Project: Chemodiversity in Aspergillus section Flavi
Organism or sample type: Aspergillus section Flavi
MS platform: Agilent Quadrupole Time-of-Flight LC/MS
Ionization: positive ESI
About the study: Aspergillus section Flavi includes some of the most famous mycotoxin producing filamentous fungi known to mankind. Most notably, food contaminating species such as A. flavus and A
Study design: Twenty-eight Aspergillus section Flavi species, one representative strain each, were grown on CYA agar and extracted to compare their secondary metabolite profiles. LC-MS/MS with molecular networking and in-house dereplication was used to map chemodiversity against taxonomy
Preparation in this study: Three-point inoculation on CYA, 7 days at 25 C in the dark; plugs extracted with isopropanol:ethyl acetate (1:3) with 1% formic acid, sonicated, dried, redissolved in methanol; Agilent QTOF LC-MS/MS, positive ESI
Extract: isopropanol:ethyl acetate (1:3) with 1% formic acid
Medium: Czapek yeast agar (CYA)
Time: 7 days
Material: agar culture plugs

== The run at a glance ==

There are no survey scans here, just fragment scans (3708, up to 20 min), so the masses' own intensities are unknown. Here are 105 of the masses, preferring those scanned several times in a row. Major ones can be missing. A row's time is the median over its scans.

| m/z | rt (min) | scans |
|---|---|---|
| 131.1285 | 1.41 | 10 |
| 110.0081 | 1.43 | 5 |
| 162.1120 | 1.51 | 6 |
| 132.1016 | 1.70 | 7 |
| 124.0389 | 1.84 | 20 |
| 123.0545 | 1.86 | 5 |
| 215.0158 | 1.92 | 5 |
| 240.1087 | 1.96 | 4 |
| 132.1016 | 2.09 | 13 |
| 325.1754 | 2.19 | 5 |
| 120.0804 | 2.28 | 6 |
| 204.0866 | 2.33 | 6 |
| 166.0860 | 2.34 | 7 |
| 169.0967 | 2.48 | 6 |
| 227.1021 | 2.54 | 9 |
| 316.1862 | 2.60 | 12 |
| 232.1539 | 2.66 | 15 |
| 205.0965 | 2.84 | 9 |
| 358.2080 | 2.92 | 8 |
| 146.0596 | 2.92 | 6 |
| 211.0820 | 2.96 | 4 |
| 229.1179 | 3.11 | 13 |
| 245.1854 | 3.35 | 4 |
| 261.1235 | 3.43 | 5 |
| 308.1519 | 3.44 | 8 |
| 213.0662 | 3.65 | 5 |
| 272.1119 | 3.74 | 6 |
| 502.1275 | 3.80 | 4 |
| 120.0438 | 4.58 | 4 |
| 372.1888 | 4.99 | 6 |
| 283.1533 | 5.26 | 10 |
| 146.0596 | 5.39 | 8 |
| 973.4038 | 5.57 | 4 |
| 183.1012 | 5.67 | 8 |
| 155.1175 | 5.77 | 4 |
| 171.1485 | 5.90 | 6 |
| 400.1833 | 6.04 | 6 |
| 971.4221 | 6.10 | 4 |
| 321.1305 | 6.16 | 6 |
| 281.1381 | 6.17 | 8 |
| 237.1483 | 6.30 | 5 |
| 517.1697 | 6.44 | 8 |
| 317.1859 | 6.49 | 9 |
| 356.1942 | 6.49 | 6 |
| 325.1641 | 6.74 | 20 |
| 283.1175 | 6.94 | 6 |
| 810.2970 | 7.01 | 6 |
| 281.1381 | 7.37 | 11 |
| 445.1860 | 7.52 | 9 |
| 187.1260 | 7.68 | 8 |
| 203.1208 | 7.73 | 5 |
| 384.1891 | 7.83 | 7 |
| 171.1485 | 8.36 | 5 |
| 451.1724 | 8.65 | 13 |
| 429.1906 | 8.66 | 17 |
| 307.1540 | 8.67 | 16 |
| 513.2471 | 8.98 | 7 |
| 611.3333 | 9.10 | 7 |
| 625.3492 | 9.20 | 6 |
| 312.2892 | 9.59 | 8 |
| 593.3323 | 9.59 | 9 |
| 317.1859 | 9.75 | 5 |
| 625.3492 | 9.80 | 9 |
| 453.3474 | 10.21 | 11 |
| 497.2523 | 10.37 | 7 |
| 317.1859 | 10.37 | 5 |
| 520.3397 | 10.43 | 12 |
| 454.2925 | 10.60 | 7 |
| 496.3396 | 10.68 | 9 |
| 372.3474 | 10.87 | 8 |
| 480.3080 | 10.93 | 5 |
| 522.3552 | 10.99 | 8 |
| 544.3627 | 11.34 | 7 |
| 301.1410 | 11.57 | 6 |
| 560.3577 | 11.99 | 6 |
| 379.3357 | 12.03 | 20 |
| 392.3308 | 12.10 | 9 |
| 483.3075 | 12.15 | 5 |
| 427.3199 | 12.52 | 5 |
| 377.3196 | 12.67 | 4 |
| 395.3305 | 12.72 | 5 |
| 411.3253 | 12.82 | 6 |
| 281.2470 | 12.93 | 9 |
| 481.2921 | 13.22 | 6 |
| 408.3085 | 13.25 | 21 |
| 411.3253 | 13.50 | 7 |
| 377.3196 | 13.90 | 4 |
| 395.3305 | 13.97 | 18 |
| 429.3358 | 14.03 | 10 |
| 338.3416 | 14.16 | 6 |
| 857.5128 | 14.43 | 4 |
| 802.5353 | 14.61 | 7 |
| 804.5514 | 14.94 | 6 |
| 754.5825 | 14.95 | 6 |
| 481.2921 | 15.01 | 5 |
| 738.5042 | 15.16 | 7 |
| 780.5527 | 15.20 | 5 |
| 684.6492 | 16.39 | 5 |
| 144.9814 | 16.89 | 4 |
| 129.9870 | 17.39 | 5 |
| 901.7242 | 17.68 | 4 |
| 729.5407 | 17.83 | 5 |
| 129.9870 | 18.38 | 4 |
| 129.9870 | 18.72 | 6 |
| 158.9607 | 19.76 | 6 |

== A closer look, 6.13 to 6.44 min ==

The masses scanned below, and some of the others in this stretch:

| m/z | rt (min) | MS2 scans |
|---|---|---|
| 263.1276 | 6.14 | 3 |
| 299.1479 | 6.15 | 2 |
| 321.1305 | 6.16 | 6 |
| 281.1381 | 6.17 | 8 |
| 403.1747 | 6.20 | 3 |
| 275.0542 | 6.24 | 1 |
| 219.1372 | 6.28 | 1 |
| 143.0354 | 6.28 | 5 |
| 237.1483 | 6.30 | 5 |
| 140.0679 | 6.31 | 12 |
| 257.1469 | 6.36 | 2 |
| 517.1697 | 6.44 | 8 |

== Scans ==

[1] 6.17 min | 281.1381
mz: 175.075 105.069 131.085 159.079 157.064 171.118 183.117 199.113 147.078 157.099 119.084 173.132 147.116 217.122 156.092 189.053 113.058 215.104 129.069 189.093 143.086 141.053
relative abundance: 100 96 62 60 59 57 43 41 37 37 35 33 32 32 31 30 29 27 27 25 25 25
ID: C15H21O5+; most likely C15H20O5 as [M+H]+. No structure assigned.
Peak formulas, by exact mass: 105.069: C8H9+; 129.069: C10H9+; 131.085: C10H11+; 143.086: C11H11+; 147.116: C11H15+; 159.079: C11H11O+; 173.132: C13H17+; 175.075: C11H11O2+; 183.117: C14H15+; 217.122: C14H17O2+

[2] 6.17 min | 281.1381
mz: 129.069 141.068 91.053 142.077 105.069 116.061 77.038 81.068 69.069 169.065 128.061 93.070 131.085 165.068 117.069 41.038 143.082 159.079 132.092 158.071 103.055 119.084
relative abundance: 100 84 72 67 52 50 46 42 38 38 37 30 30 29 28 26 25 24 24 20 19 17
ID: Ion formula C15H21O5+; adduct and structure open.
Peak formulas, by exact mass: 41.038: C3H5+; 69.069: C5H9+; 77.038: C6H5+; 91.053: C7H7+; 93.070: C7H9+; 103.055: C8H7+; 105.069: C8H9+; 116.061: C9H8+•; 117.069: C9H9+; 128.061: C10H8+•; 129.069: C10H9+; 131.085: C10H11+; 142.077: C11H10+•; 159.079: C11H11O+; 169.065: C12H9O+

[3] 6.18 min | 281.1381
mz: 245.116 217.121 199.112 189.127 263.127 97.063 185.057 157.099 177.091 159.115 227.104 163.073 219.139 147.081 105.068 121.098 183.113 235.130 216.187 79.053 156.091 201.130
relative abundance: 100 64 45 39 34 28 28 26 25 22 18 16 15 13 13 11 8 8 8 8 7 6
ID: C15H21O5+; most likely C15H20O5 as [M+H]+. No structure assigned.
Peak formulas, by exact mass: 79.053: C6H7+; 177.091: C11H13O2+; 189.127: C13H17O+; 199.112: C14H15O+; 217.121: C14H17O2+; 245.116: C15H17O3+; 263.127: C15H19O4+

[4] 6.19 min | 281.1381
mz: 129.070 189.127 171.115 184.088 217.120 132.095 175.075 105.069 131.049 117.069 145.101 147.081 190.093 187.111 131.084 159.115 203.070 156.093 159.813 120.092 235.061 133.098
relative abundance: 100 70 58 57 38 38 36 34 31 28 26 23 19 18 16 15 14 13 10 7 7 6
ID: Ion formula C15H21O5+; adduct and structure open.
Chance of each structure for C15H20O5 [M+H]+: 14% Koningic acid, CC(C)C1CCC2(CO2)C2C(=O)OCC(C(=O)O)=CC12; 6% CC(C)C1CCC2=C(C(=O)OC2)C1C=C(CO)C(=O)O; 80% other
Peak formulas, by exact mass: 105.069: C8H9+; 117.069: C9H9+; 129.070: C10H9+; 131.049: C9H7O+; 145.101: C11H13+; 147.081: C10H11O+; 156.093: C12H12+•; 175.075: C11H11O2+; 184.088: C13H12O+•; 187.111: C13H15O+; 189.127: C13H17O+; 203.070: C12H11O3+

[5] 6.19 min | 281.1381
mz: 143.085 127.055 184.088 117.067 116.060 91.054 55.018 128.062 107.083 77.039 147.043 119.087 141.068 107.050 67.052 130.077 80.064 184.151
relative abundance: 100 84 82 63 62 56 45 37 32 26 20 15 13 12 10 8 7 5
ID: Ion formula C15H21O5+; adduct and structure open.
Peak formulas, by exact mass: 55.018: C3H3O+; 77.039: C6H5+; 91.054: C7H7+; 128.062: C10H8+•; 143.085: C11H11+; 147.043: C9H7O2+; 184.088: C13H12O+•

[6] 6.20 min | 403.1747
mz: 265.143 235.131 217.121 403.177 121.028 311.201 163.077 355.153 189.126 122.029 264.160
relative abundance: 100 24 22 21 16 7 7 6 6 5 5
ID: Ion formula C22H27O7+; adduct and structure open.
Chance of each structure for C22H26O7 [M+H]+: 19% dideacetyl astellolide B, CC1(CO)CCCC2(CO)C3=C(CC(OC(=O)c4ccc(O)cc4)C12)C(=O)OC3; 81% other
Peak formulas, by exact mass: 121.028: C7H5O2+; 217.121: C14H17O2+; 265.143: C15H21O4+; 355.153: C21H23O5+; 403.177: precursor

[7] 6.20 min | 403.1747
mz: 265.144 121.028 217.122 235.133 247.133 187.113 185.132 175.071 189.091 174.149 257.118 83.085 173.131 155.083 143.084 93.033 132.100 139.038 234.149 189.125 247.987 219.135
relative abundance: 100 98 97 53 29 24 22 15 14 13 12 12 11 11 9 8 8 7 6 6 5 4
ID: C22H27O7+; most likely C22H26O7 as [M+H]+. No structure assigned.
Chance of each structure for C22H26O7 [M+H]+: 46% dideacetyl astellolide B, CC1(CO)CCCC2(CO)C3=C(CC(OC(=O)c4ccc(O)cc4)C12)C(=O)OC3; 54% other
Peak formulas, by exact mass: 83.085: C6H11+; 93.033: C6H5O+; 121.028: C7H5O2+; 139.038: C7H7O3+; 143.084: C11H11+; 173.131: C13H17+; 185.132: C14H17+; 189.091: C12H13O2+; 217.122: C14H17O2+; 235.133: C14H19O3+; 247.133: C15H19O3+; 257.118: C16H17O3+; 265.144: C15H21O4+

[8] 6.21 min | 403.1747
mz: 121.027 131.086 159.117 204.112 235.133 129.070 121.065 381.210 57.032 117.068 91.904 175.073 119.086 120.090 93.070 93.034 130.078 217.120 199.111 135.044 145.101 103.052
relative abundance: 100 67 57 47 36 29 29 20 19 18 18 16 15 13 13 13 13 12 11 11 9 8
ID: C22H27O7+; most likely C22H26O7 as [M+H]+. No structure assigned.
Peak formulas, by exact mass: 93.034: C6H5O+; 93.070: C7H9+; 119.086: C9H11+; 121.065: C8H9O+; 129.070: C10H9+; 130.078: C10H10+•; 131.086: C10H11+; 135.044: C8H7O2+; 145.101: C11H13+; 159.117: C12H15+; 199.111: C14H15O+; 235.133: C14H19O3+

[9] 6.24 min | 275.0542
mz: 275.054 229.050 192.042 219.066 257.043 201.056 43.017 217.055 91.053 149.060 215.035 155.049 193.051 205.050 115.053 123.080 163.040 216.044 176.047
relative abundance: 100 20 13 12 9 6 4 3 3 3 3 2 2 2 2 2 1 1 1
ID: C14H11O6+; most likely C14H10O6 as [M+H]+. No structure assigned.
Peak formulas, by exact mass: 43.017: C2H3O+; 91.053: C7H7+; 115.053: C9H7+; 155.049: C11H7O+; 192.042: C10H8O4+•; 205.050: C11H9O4+; 229.050: C13H9O4+; 257.043: C14H9O5+; 275.054: precursor

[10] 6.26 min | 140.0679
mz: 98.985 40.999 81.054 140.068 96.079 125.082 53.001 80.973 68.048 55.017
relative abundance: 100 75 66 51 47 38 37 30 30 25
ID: Ion formula C5H11NNaO2+; adduct and structure open. A better scan would help confirm this.

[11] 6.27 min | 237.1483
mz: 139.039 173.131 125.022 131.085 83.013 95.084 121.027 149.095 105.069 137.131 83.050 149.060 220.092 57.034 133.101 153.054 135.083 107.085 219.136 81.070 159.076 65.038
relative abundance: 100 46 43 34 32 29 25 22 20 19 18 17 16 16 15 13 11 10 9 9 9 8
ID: Ion formula C14H21O3+; adduct and structure open.
Peak formulas, by exact mass: 57.034: C3H5O+; 65.038: C5H5+; 81.070: C6H9+; 83.013: C4H3O2+; 95.084: C7H11+; 105.069: C8H9+; 107.085: C8H11+; 125.022: C6H5O3+; 131.085: C10H11+; 133.101: C10H13+; 137.131: C10H17+; 139.039: C7H7O3+; 149.060: C9H9O2+; 149.095: C10H13O+; 153.054: C8H9O3+

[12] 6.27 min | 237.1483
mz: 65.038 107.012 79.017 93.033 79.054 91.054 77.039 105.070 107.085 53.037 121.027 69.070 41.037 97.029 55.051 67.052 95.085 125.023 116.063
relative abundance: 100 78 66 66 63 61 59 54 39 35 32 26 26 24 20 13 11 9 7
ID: C14H21O3+; most likely C14H20O3 as [M+H]+. No structure assigned.
Peak formulas, by exact mass: 65.038: C5H5+; 69.070: C5H9+; 77.039: C6H5+; 79.017: C5H3O+; 79.054: C6H7+; 91.054: C7H7+; 93.033: C6H5O+; 95.085: C7H11+; 97.029: C5H5O2+; 105.070: C8H9+; 107.085: C8H11+; 125.023: C6H5O3+

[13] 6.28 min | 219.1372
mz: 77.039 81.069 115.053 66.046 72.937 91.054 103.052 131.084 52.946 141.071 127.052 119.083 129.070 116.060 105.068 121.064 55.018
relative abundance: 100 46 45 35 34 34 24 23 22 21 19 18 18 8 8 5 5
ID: Ion formula C14H19O2+; adduct and structure open.
Chance of each structure for C14H18O2 [M+H]+: 8% Ochracene F, CC1CCC2(C)C=CC(=O)C=C2C=C1CO; 5% [(E)-3-phenylprop-2-enyl] 3-methylbutanoate, CC(C)CC(=O)OCC=Cc1ccccc1; 87% other
Peak formulas, by exact mass: 55.018: C3H3O+; 77.039: C6H5+; 91.054: C7H7+; 115.053: C9H7+; 121.064: C8H9O+; 129.070: C10H9+

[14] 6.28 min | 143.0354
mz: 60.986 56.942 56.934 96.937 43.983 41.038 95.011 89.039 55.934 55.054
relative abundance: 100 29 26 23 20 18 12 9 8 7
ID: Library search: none. No confident formula. Small ions: 89.039 C7H5+, 55.054 C4H7+, 41.038 C3H5+.

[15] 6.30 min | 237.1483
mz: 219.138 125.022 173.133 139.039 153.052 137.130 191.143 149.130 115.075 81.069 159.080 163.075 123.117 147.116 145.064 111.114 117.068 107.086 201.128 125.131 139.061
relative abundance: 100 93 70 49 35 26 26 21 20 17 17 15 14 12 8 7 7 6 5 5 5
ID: Ion formula C14H21O3+; adduct and structure open.
Peak formulas, by exact mass: 81.069: C6H9+; 107.086: C8H11+; 115.075: C6H11O2+; 123.117: C9H15+; 125.022: C6H5O3+; 125.131: C9H17+; 139.039: C7H7O3+; 147.116: C11H15+; 159.080: C11H11O+; 163.075: C10H11O2+; 173.133: C13H17+; 191.143: C13H19O+; 219.138: C14H19O2+

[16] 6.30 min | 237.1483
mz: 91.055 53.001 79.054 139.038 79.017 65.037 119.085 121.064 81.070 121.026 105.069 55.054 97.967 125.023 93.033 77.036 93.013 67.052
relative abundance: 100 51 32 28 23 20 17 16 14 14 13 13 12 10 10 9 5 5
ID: Ion formula C14H21O3+; adduct and structure open.
Peak formulas, by exact mass: 53.001: C3HO+; 55.054: C4H7+; 79.017: C5H3O+; 79.054: C6H7+; 81.070: C6H9+; 91.055: C7H7+; 93.033: C6H5O+; 105.069: C8H9+; 119.085: C9H11+; 121.064: C8H9O+; 125.023: C6H5O3+; 139.038: C7H7O3+

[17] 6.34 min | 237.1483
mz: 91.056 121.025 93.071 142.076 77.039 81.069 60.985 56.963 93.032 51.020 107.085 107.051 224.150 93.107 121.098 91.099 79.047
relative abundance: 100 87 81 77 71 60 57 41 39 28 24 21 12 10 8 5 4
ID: Ion formula probably C14H21O3+.

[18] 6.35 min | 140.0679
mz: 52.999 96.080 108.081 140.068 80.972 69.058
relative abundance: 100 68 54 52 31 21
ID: Ion formula C5H11NNaO2+; adduct and structure open. A better scan would help confirm this.

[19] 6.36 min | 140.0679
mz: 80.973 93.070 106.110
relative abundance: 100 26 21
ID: Ion formula probably C5H11NNaO2+. A better scan would help confirm this. Some main peaks are unassigned, so the spectrum may be mixed.

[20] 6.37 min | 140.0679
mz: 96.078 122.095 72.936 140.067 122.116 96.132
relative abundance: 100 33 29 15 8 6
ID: C5H11NNaO2+; most likely C5H11NO2 as [M+Na]+. No structure assigned.
Chance of each structure for C5H11NO2 [M+Na]+: 15% VALINE, CC(C)C(N)C(=O)O; 85% other
Peak formulas, by exact mass: 96.078: C4H11NNa+; 140.067: precursor

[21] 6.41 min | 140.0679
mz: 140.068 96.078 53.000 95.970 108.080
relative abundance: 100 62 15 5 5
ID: C5H11NNaO2+; most likely C5H11NO2 as [M+Na]+. No structure assigned.
Chance of each structure for C5H11NO2 [M+Na]+: 14% Amyl nitrite, CC(C)CCON=O; 5% VALINE, CC(C)C(N)C(=O)O; 3% Isovaline, CCC(C)(N)C(=O)O; 78% other
Peak formulas, by exact mass: 53.000: CH2NaO+; 96.078: C4H11NNa+; 140.068: precursor

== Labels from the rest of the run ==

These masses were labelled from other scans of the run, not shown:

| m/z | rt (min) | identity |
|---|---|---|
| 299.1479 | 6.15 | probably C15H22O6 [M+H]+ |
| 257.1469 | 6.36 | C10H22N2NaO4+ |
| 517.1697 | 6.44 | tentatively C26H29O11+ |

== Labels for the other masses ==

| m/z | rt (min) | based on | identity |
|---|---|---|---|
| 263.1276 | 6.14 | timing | probably [M+H-2H2O]+ of the molecule that gives 299.1479 (C15H22O6) |
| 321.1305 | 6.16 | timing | probably [M+Na]+ of the molecule that gives 299.1479 (C15H22O6) |
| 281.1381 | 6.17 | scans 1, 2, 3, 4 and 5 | probably C15H20O5 [M+H]+ |
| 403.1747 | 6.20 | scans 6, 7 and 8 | probably C22H26O7 [M+H]+ |
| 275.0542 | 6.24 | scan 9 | probably C14H10O6 [M+H]+ |
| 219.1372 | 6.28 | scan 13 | C14H19O2+ |
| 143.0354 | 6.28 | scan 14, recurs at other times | not assigned (perhaps background, or a peak's tail) |
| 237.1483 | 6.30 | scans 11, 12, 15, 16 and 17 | probably C14H20O3 [M+H]+ |
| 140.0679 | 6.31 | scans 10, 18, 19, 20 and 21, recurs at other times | probably C5H11NO2 [M+Na]+ (perhaps background, or a peak's tail) |

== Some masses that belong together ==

- At 6.15 min, 3 masses probably come from one molecule, C15H22O6: 299.1479 [M+H]+, 321.1305 [M+Na]+ and 263.1276 [M+H-2H2O]+.